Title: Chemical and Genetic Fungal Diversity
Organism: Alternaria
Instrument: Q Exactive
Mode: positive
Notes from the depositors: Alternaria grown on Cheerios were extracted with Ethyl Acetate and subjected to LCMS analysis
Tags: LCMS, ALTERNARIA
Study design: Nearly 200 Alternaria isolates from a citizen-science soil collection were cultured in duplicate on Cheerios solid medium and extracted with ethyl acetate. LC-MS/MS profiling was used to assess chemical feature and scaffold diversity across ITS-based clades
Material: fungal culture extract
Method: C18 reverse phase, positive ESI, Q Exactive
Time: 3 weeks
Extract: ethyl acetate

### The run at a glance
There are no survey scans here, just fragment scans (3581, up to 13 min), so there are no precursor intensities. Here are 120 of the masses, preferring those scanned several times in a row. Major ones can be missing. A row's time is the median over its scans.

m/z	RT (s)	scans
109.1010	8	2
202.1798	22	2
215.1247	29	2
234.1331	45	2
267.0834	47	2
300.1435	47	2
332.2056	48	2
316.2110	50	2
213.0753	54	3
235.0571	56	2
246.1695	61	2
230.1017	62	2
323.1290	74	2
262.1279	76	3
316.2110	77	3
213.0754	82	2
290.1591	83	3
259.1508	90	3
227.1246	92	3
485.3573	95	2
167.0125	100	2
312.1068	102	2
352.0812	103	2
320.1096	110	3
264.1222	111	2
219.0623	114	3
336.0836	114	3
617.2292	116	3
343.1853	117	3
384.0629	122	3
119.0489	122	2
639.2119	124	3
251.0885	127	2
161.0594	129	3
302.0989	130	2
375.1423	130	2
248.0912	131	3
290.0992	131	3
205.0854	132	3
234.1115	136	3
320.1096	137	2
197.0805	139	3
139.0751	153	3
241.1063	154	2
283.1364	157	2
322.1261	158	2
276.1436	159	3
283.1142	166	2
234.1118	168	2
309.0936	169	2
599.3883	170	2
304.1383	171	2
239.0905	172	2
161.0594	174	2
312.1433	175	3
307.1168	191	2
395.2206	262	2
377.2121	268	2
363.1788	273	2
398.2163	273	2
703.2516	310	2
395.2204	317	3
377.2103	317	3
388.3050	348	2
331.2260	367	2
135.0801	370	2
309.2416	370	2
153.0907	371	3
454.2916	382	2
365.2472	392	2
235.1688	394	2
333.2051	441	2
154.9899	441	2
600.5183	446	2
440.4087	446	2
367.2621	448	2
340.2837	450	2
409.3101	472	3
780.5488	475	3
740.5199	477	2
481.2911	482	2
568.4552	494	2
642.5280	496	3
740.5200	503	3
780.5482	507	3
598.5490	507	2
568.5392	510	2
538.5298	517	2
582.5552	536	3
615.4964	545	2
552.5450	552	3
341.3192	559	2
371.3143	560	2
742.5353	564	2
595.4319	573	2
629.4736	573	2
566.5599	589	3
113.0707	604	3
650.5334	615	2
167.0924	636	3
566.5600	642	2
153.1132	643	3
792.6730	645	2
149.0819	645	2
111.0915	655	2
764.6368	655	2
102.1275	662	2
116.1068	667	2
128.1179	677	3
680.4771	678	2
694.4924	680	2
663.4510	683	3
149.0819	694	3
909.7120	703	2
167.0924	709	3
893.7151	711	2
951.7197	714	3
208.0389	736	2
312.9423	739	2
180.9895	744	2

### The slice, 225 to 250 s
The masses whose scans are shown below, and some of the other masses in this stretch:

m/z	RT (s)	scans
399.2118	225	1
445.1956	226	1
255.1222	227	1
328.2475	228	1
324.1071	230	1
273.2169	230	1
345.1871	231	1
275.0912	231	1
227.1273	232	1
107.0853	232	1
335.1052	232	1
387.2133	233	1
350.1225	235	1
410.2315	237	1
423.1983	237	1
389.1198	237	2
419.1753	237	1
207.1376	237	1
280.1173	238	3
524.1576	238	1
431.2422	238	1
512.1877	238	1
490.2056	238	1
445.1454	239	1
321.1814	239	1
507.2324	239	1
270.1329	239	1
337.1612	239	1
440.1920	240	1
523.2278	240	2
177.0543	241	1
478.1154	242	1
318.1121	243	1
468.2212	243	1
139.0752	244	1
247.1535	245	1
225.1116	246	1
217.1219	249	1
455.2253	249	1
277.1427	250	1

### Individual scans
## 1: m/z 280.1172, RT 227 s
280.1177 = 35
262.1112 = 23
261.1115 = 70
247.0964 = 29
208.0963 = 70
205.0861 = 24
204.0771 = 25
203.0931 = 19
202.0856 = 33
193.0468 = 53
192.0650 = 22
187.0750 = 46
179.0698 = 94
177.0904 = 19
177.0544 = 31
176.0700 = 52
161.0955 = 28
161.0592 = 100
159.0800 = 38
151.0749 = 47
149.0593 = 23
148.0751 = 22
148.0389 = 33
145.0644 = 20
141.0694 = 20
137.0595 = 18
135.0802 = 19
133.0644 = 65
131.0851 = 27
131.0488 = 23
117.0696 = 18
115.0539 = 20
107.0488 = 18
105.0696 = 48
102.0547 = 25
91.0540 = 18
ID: Ion formula C14H18NO5+; adduct and structure open.
Possible structures (probability):
C=C1C(O)C2(C(=O)N1OC)C(=CCC)C=CC(=O)C2O as [M+H]+ 32%
CCC=C1C=CC(=O)C(O)C12C(=O)N(OC)C1(C)OC21 as [M+H]+ 8%
CC=CC1C=CC(=O)C(O)C12C(=O)N(OC)C(C)(O)C2O as [M+H-H2O]+ 4%
not listed 56%
Assigned peaks:
91.0540: C7H7+
102.0547: C4H8NO2+
105.0696: C8H9+
107.0488: C7H7O+
115.0539: C9H7+
117.0696: C9H9+
131.0488: C9H7O+
131.0851: C10H11+
133.0644: C9H9O+
135.0802: C9H11O+
137.0595: C8H9O2+
141.0694: C11H9+
145.0644: C10H9O+
148.0389: C8H6NO2+
148.0751: C9H10NO+
149.0593: C9H9O2+
151.0749: C9H11O2+
159.0800: C11H11O+
161.0592: C10H9O2+
161.0955: C11H13O+
176.0700: C10H10NO2+
177.0544: C10H9O3+
177.0904: C11H13O2+
179.0698: C10H11O3+
187.0750: C12H11O2+
192.0650: C10H10NO3+
202.0856: C12H12NO2+
203.0931: C12H13NO2+•
204.0771: C12H12O3+•
205.0861: C12H13O3+
208.0963: C11H14NO3+
280.1177: C14H18NO5+ precursor

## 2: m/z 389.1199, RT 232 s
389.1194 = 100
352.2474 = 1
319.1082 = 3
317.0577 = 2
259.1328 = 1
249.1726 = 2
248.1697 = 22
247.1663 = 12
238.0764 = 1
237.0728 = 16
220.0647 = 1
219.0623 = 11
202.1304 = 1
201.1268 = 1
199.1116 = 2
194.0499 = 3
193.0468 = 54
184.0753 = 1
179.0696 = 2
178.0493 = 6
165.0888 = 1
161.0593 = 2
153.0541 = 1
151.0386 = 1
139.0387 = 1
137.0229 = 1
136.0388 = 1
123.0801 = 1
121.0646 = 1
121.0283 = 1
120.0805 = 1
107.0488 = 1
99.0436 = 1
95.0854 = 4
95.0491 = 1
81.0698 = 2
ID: C18H22NaO8+; most likely C18H22O8 as [M+Na]+. No structure assigned.
Assigned peaks:
95.0854: C7H11+
179.0696: C10H11O3+
193.0468: C8H10NaO4+
219.0623: C10H12NaO4+
237.0728: C10H14NaO5+
389.1194: C18H22NaO8+ precursor

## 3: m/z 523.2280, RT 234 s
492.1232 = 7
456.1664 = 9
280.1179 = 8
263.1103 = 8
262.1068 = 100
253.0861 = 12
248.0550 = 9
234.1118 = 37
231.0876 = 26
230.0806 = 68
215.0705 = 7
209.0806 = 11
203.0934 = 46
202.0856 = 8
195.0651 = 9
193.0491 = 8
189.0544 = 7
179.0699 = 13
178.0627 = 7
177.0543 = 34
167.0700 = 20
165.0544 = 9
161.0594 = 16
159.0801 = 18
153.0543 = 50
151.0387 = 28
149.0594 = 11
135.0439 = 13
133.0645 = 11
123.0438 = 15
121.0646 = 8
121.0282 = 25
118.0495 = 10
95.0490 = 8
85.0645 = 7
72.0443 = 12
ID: Tentative composition C25H35N2O10+. This ion alone may not settle the call.
Assigned peaks:
72.0443: C3H6NO+
85.0645: C5H9O+
95.0490: C6H7O+
118.0495: C4H8NO3+
121.0282: C7H5O2+
121.0646: C8H9O+
123.0438: C7H7O2+
133.0645: C9H9O+
135.0439: C8H7O2+
149.0594: C9H9O2+
151.0387: C8H7O3+
153.0543: C8H9O3+
159.0801: C11H11O+
161.0594: C10H9O2+
165.0544: C9H9O3+
167.0700: C9H11O3+
177.0543: C10H9O3+
179.0699: C10H11O3+
189.0544: C11H9O3+
193.0491: C10H9O4+
195.0651: C10H11O4+
202.0856: C12H12NO2+
203.0934: C12H13NO2+•
209.0806: C11H13O4+
215.0705: C13H11O3+
230.0806: C13H12NO3+
231.0876: C13H13NO3+•
234.1118: C13H16NO3+
248.0550: C12H10NO5+
253.0861: C16H13O3+
262.1068: C14H16NO4+
280.1179: C14H18NO5+

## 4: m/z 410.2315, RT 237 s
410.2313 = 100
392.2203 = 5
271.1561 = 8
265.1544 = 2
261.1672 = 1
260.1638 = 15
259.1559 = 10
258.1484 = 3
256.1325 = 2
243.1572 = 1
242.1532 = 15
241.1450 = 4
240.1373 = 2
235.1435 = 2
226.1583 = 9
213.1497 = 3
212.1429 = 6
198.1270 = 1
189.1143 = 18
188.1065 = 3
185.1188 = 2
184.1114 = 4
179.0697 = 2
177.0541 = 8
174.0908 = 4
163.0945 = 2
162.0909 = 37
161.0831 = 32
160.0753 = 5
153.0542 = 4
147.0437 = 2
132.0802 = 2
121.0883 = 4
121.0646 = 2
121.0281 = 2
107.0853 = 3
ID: Tentative composition C25H32NO4+.
Assigned peaks:
107.0853: C8H11+
121.0281: C7H5O2+
121.0646: C8H9O+
132.0802: C9H10N+
147.0437: C9H7O2+
153.0542: C8H9O3+
160.0753: C10H10NO+
161.0831: C10H11NO+•
162.0909: C10H12NO+
174.0908: C11H12NO+
177.0541: C10H9O3+
179.0697: C10H11O3+
184.1114: C13H14N+
188.1065: C12H14NO+
189.1143: C12H15NO+•
212.1429: C15H18N+
226.1583: C16H20N+
240.1373: C16H18NO+
241.1450: C16H19NO+•
242.1532: C16H20NO+
256.1325: C16H18NO2+
258.1484: C16H20NO2+
259.1559: C16H21NO2+•
260.1638: C16H22NO2+
271.1561: C17H21NO2+•
392.2203: C25H30NO3+
410.2313: C25H32NO4+ precursor

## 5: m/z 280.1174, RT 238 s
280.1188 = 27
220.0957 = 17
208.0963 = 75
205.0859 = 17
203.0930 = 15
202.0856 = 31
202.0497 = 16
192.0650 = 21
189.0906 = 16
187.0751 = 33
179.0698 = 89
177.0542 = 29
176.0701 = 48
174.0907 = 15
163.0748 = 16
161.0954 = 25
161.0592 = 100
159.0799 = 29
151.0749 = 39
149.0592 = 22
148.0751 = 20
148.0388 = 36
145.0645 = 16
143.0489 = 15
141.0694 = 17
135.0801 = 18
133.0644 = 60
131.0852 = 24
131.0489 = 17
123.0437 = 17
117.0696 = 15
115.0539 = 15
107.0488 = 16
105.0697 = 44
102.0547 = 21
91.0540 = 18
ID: Ion formula C14H18NO5+; adduct and structure open.
Possible structures (probability):
C=C1C(O)C2(C(=O)N1OC)C(=CCC)C=CC(=O)C2O as [M+H]+ 32%
CCC=C1C=CC(=O)C(O)C12C(=O)N(OC)C1(C)OC21 as [M+H]+ 8%
CC=CC1C=CC(=O)C(O)C12C(=O)N(OC)C(C)(O)C2O as [M+H-H2O]+ 4%
not listed 56%
Assigned peaks:
91.0540: C7H7+
102.0547: C4H8NO2+
105.0697: C8H9+
107.0488: C7H7O+
115.0539: C9H7+
117.0696: C9H9+
123.0437: C7H7O2+
131.0489: C9H7O+
131.0852: C10H11+
133.0644: C9H9O+
135.0801: C9H11O+
141.0694: C11H9+
143.0489: C10H7O+
145.0645: C10H9O+
148.0388: C8H6NO2+
148.0751: C9H10NO+
149.0592: C9H9O2+
151.0749: C9H11O2+
159.0799: C11H11O+
161.0592: C10H9O2+
161.0954: C11H13O+
163.0748: C10H11O2+
174.0907: C11H12NO+
176.0701: C10H10NO2+
177.0542: C10H9O3+
179.0698: C10H11O3+
187.0751: C12H11O2+
189.0906: C12H13O2+
192.0650: C10H10NO3+
202.0497: C11H8NO3+
202.0856: C12H12NO2+
203.0930: C12H13NO2+•
205.0859: C12H13O3+
208.0963: C11H14NO3+
220.0957: C12H14NO3+
280.1188: C14H18NO5+ precursor

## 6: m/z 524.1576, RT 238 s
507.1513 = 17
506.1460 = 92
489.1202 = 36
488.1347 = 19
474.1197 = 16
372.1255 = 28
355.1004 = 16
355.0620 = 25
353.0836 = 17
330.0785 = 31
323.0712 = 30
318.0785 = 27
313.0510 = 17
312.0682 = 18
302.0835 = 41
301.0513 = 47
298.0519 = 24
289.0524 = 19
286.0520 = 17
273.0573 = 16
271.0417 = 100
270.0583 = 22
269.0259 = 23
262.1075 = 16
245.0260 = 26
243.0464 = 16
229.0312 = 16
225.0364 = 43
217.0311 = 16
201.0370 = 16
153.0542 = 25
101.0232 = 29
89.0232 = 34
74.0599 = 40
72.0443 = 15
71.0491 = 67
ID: Tentative formulas, best first: C24H30NO10S+ 0.53. Assuming C24H30NO10S+: fragment formulas: 506.1460 C24H28NO9S+, 489.1202 C24H25O9S+, 488.1347 C24H26NO8S+, 474.1197 C23H24NO8S+, 372.1255 C20H22NO4S+, 355.1004 C16H19O9+, 330.0785 C17H16NO4S+, 318.0785 C16H16NO4S+, 312.0682 C17H14NO3S+, 302.0835 C16H16NO3S+, 301.0513 C16H13O4S+, 298.0519 C16H12NO3S+, 289.0524 C15H13O4S+, 286.0520 C15H12NO3S+, 273.0573 C15H13O3S+, 271.0417 C15H11O3S+, 270.0583 C15H12NO2S+, 269.0259 C15H9O3S+, 262.1075 C14H16NO4+, 245.0260 C13H9O3S+, 243.0464 C14H11O2S+, 229.0312 C13H9O2S+, 225.0364 C14H9OS+, 217.0311 C12H9O2S+, 201.0370 C12H9OS+, 153.0542 C8H9O3+, 101.0232 C4H5O3+, 89.0232 C3H5O3+, 74.0599 C3H8NO+, 72.0443 C3H6NO+, 71.0491 C4H7O+. Mass differences fit H2O to 506.1460, H2O + NH3 to 489.1202.

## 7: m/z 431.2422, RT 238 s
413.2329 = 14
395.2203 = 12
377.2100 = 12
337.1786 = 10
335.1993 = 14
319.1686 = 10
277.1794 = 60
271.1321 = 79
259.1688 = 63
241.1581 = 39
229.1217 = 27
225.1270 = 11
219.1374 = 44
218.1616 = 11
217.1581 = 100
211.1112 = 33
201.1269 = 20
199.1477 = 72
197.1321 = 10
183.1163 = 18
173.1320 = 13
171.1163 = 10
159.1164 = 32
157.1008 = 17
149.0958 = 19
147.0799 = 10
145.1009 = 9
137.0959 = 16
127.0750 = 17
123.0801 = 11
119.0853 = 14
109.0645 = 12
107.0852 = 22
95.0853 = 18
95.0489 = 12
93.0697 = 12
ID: Ion formula C25H35O6+; adduct and structure open.
Assigned peaks:
93.0697: C7H9+
95.0489: C6H7O+
95.0853: C7H11+
107.0852: C8H11+
109.0645: C7H9O+
119.0853: C9H11+
123.0801: C8H11O+
127.0750: C7H11O2+
137.0959: C9H13O+
145.1009: C11H13+
147.0799: C10H11O+
149.0958: C10H13O+
157.1008: C12H13+
159.1164: C12H15+
171.1163: C13H15+
173.1320: C13H17+
183.1163: C14H15+
197.1321: C15H17+
199.1477: C15H19+
201.1269: C14H17O+
211.1112: C15H15O+
217.1581: C15H21O+
219.1374: C14H19O2+
225.1270: C16H17O+
229.1217: C15H17O2+
241.1581: C17H21O+
259.1688: C17H23O2+
271.1321: C17H19O3+
277.1794: C17H25O3+
319.1686: C22H23O2+
335.1993: C23H27O2+
337.1786: C22H25O3+
377.2100: C25H29O3+
395.2203: C25H31O4+

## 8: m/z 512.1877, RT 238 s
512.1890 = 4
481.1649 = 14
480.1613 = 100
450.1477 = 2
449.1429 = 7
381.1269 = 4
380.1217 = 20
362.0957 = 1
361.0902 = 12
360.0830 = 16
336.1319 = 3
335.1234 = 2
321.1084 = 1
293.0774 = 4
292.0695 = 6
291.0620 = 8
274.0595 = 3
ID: Mass differences fit CH4O to 480.1613.

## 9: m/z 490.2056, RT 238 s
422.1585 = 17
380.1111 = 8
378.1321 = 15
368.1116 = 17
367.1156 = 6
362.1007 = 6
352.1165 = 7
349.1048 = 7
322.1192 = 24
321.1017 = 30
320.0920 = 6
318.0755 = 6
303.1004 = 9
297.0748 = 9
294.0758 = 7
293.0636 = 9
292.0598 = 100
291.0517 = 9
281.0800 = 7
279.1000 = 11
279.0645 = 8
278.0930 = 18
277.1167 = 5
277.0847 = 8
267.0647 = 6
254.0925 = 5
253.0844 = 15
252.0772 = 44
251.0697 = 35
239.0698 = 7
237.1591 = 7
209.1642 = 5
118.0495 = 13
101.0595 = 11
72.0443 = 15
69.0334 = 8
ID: Tentative composition C23H33NNaO9+. This ion alone may not settle the call.
Assigned peaks:
69.0334: C4H5O+
72.0443: C3H6NO+
101.0595: C5H9O2+
118.0495: C4H8NO3+
239.0698: C15H11O3+
251.0697: C16H11O3+
253.0844: C16H13O3+
267.0647: C16H11O4+
303.1004: C20H15O3+
322.1192: C20H18O4+•
352.1165: C20H18NO5+
367.1156: C21H19O6+

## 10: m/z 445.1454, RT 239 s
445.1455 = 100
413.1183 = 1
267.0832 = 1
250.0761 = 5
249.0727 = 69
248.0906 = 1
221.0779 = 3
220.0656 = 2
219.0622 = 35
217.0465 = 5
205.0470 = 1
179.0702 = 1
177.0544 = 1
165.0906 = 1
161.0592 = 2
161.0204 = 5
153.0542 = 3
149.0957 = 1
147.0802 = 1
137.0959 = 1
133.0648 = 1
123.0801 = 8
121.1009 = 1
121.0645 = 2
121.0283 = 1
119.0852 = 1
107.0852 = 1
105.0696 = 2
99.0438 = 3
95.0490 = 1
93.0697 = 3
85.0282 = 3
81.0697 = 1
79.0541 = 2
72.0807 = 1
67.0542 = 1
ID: C21H26NaO9+; most likely C21H26O9 as [M+Na]+. No structure assigned.
Assigned peaks:
85.0282: C4H5O2+
99.0438: C5H7O2+
123.0801: C8H11O+
153.0542: C8H9O3+
161.0204: C7H6NaO3+
217.0465: C10H10NaO4+
219.0622: C10H12NaO4+
249.0727: C11H14NaO5+
445.1455: C21H26NaO9+ precursor

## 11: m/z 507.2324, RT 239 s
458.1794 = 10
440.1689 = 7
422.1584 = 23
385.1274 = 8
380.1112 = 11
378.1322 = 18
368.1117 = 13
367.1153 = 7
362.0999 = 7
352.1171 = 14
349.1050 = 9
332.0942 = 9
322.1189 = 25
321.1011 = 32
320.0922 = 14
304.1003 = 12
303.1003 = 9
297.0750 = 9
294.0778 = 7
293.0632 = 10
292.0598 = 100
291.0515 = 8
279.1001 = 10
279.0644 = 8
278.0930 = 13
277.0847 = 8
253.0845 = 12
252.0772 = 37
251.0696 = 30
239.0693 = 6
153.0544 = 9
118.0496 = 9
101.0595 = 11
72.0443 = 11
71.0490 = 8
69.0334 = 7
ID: Low-mass fragments fit 153.0544 C8H9O3+, 118.0496 C4H8NO3+, 101.0595 C5H9O2+, 72.0443 C3H6NO+, 71.0490 C4H7O+, 69.0334 C4H5O+.

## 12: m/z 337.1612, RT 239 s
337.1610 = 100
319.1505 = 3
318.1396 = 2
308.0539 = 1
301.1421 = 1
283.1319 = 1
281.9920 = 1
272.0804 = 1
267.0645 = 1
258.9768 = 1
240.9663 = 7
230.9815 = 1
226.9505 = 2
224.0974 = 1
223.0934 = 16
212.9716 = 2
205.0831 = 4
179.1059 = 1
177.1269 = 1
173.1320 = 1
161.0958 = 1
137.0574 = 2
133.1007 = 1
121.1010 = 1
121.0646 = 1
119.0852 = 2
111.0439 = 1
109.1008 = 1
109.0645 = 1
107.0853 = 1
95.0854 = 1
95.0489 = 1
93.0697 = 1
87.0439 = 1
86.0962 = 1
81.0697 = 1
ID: Ion formula C16H26NaO6+; adduct and structure open.
Assigned peaks:
81.0697: C6H9+
87.0439: C4H7O2+
93.0697: C7H9+
95.0489: C6H7O+
95.0854: C7H11+
107.0853: C8H11+
109.0645: C7H9O+
109.1008: C8H13+
111.0439: C6H7O2+
119.0852: C9H11+
121.0646: C8H9O+
133.1007: C10H13+
137.0574: C6H10NaO2+
161.0958: C11H13O+
173.1320: C13H17+
177.1269: C12H17O+
179.1059: C11H15O2+
205.0831: C10H14NaO3+
223.0934: C10H16NaO4+
319.1505: C16H24NaO5+
337.1610: C16H26NaO6+ precursor

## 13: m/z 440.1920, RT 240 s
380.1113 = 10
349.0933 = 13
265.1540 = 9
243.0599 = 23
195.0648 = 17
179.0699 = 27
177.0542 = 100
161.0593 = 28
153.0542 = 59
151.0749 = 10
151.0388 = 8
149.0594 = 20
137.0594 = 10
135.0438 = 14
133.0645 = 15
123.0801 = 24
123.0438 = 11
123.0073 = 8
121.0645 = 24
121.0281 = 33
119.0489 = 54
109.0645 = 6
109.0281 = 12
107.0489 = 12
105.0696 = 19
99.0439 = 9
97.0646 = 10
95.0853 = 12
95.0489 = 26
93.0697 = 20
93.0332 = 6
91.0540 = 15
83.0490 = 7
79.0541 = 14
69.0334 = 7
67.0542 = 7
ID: C21H30NO9+; most likely C21H26O9 as [M+NH4]+. No structure assigned.
Assigned peaks:
67.0542: C5H7+
69.0334: C4H5O+
79.0541: C6H7+
83.0490: C5H7O+
91.0540: C7H7+
93.0332: C6H5O+
93.0697: C7H9+
95.0489: C6H7O+
95.0853: C7H11+
97.0646: C6H9O+
99.0439: C5H7O2+
105.0696: C8H9+
107.0489: C7H7O+
109.0281: C6H5O2+
109.0645: C7H9O+
119.0489: C8H7O+
121.0281: C7H5O2+
121.0645: C8H9O+
123.0438: C7H7O2+
123.0801: C8H11O+
133.0645: C9H9O+
135.0438: C8H7O2+
137.0594: C8H9O2+
149.0594: C9H9O2+
151.0388: C8H7O3+
151.0749: C9H11O2+
153.0542: C8H9O3+
161.0593: C10H9O2+
177.0542: C10H9O3+
179.0699: C10H11O3+
195.0648: C10H11O4+

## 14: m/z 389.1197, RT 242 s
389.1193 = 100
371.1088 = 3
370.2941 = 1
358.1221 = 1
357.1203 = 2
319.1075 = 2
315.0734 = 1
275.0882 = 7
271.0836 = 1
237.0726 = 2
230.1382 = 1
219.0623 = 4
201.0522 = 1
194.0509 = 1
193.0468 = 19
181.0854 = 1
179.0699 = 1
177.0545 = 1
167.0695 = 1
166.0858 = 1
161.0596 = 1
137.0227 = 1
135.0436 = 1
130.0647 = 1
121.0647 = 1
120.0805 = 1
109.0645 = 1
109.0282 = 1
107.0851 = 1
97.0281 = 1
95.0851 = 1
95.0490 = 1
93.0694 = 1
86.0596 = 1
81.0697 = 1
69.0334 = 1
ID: Ion formula C18H22NaO8+; adduct and structure open.
Assigned peaks:
69.0334: C4H5O+
81.0697: C6H9+
95.0490: C6H7O+
109.0282: C6H5O2+
135.0436: C8H7O2+
137.0227: C7H5O3+
161.0596: C10H9O2+
179.0699: C10H11O3+
193.0468: C8H10NaO4+
201.0522: C10H10NaO3+
219.0623: C10H12NaO4+
237.0726: C10H14NaO5+
275.0882: C13H16NaO5+
371.1088: C18H20NaO7+
389.1193: C18H22NaO8+ precursor

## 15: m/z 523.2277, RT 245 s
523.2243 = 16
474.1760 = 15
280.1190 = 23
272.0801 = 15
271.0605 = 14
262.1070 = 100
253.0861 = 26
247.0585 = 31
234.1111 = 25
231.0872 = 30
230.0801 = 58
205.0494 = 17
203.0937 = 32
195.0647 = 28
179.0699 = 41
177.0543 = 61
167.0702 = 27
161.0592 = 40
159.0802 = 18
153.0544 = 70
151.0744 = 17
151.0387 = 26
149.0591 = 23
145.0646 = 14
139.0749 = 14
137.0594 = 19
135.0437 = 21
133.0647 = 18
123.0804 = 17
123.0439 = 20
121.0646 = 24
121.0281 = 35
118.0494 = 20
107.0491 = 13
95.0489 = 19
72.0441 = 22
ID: Low-mass fragments fit 167.0702 C9H11O3+, 153.0544 C8H9O3+, 137.0594 C8H9O2+, 123.0804 C8H11O+, 123.0439 C7H7O2+, 121.0646 C8H9O+, 118.0494 C4H8NO3+, 107.0491 C7H7O+, 95.0489 C6H7O+, 72.0441 C3H6NO+.

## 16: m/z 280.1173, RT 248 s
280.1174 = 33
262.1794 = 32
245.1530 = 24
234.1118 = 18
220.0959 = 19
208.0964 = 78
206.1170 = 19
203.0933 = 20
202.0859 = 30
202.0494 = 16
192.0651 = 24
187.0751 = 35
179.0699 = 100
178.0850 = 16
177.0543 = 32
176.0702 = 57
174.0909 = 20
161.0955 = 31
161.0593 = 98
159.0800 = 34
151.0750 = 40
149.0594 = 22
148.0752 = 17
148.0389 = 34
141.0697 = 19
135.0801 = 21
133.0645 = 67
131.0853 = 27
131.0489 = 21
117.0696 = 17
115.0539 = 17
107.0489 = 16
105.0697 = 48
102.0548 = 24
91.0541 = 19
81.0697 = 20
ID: Ion formula C14H18NO5+; adduct and structure open.
Assigned peaks:
81.0697: C6H9+
91.0541: C7H7+
102.0548: C4H8NO2+
105.0697: C8H9+
107.0489: C7H7O+
115.0539: C9H7+
117.0696: C9H9+
131.0489: C9H7O+
131.0853: C10H11+
133.0645: C9H9O+
135.0801: C9H11O+
141.0697: C11H9+
148.0389: C8H6NO2+
148.0752: C9H10NO+
149.0594: C9H9O2+
151.0750: C9H11O2+
159.0800: C11H11O+
161.0593: C10H9O2+
161.0955: C11H13O+
174.0909: C11H12NO+
176.0702: C10H10NO2+
177.0543: C10H9O3+
178.0850: C10H12NO2+
179.0699: C10H11O3+
187.0751: C12H11O2+
192.0651: C10H10NO3+
202.0494: C11H8NO3+
202.0859: C12H12NO2+
203.0933: C12H13NO2+•
206.1170: C12H16NO2+
208.0964: C11H14NO3+
220.0959: C12H14NO3+
234.1118: C13H16NO3+
280.1174: C14H18NO5+ precursor

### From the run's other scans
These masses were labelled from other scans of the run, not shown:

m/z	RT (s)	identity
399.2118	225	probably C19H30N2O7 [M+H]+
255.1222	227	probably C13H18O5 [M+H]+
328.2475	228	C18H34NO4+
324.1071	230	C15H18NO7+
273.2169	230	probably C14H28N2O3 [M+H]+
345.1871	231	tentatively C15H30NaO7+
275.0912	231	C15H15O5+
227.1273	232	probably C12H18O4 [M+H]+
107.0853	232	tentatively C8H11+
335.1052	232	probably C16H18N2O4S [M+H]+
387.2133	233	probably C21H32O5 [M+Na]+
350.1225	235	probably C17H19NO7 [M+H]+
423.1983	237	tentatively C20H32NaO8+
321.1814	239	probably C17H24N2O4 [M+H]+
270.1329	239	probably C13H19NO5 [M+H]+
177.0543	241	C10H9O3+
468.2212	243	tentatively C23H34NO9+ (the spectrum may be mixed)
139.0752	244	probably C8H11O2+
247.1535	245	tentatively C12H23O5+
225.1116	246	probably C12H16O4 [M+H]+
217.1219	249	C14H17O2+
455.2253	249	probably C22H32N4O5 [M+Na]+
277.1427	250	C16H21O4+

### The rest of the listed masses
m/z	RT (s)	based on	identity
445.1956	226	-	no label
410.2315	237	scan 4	tentatively C25H32NO4+
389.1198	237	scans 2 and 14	probably C18H22O8 [M+Na]+
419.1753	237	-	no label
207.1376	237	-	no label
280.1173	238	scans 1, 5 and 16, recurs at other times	C14H18NO5+ (perhaps background, or a peak's tail)
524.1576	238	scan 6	no label
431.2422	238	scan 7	C25H35O6+
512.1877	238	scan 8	no label
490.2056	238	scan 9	tentatively C23H33NNaO9+
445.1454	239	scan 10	probably C21H26O9 [M+Na]+
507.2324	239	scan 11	no label
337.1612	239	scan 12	C16H26NaO6+
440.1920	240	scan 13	probably C21H26O9 [M+NH4]+
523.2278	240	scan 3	tentatively C25H35N2O10+
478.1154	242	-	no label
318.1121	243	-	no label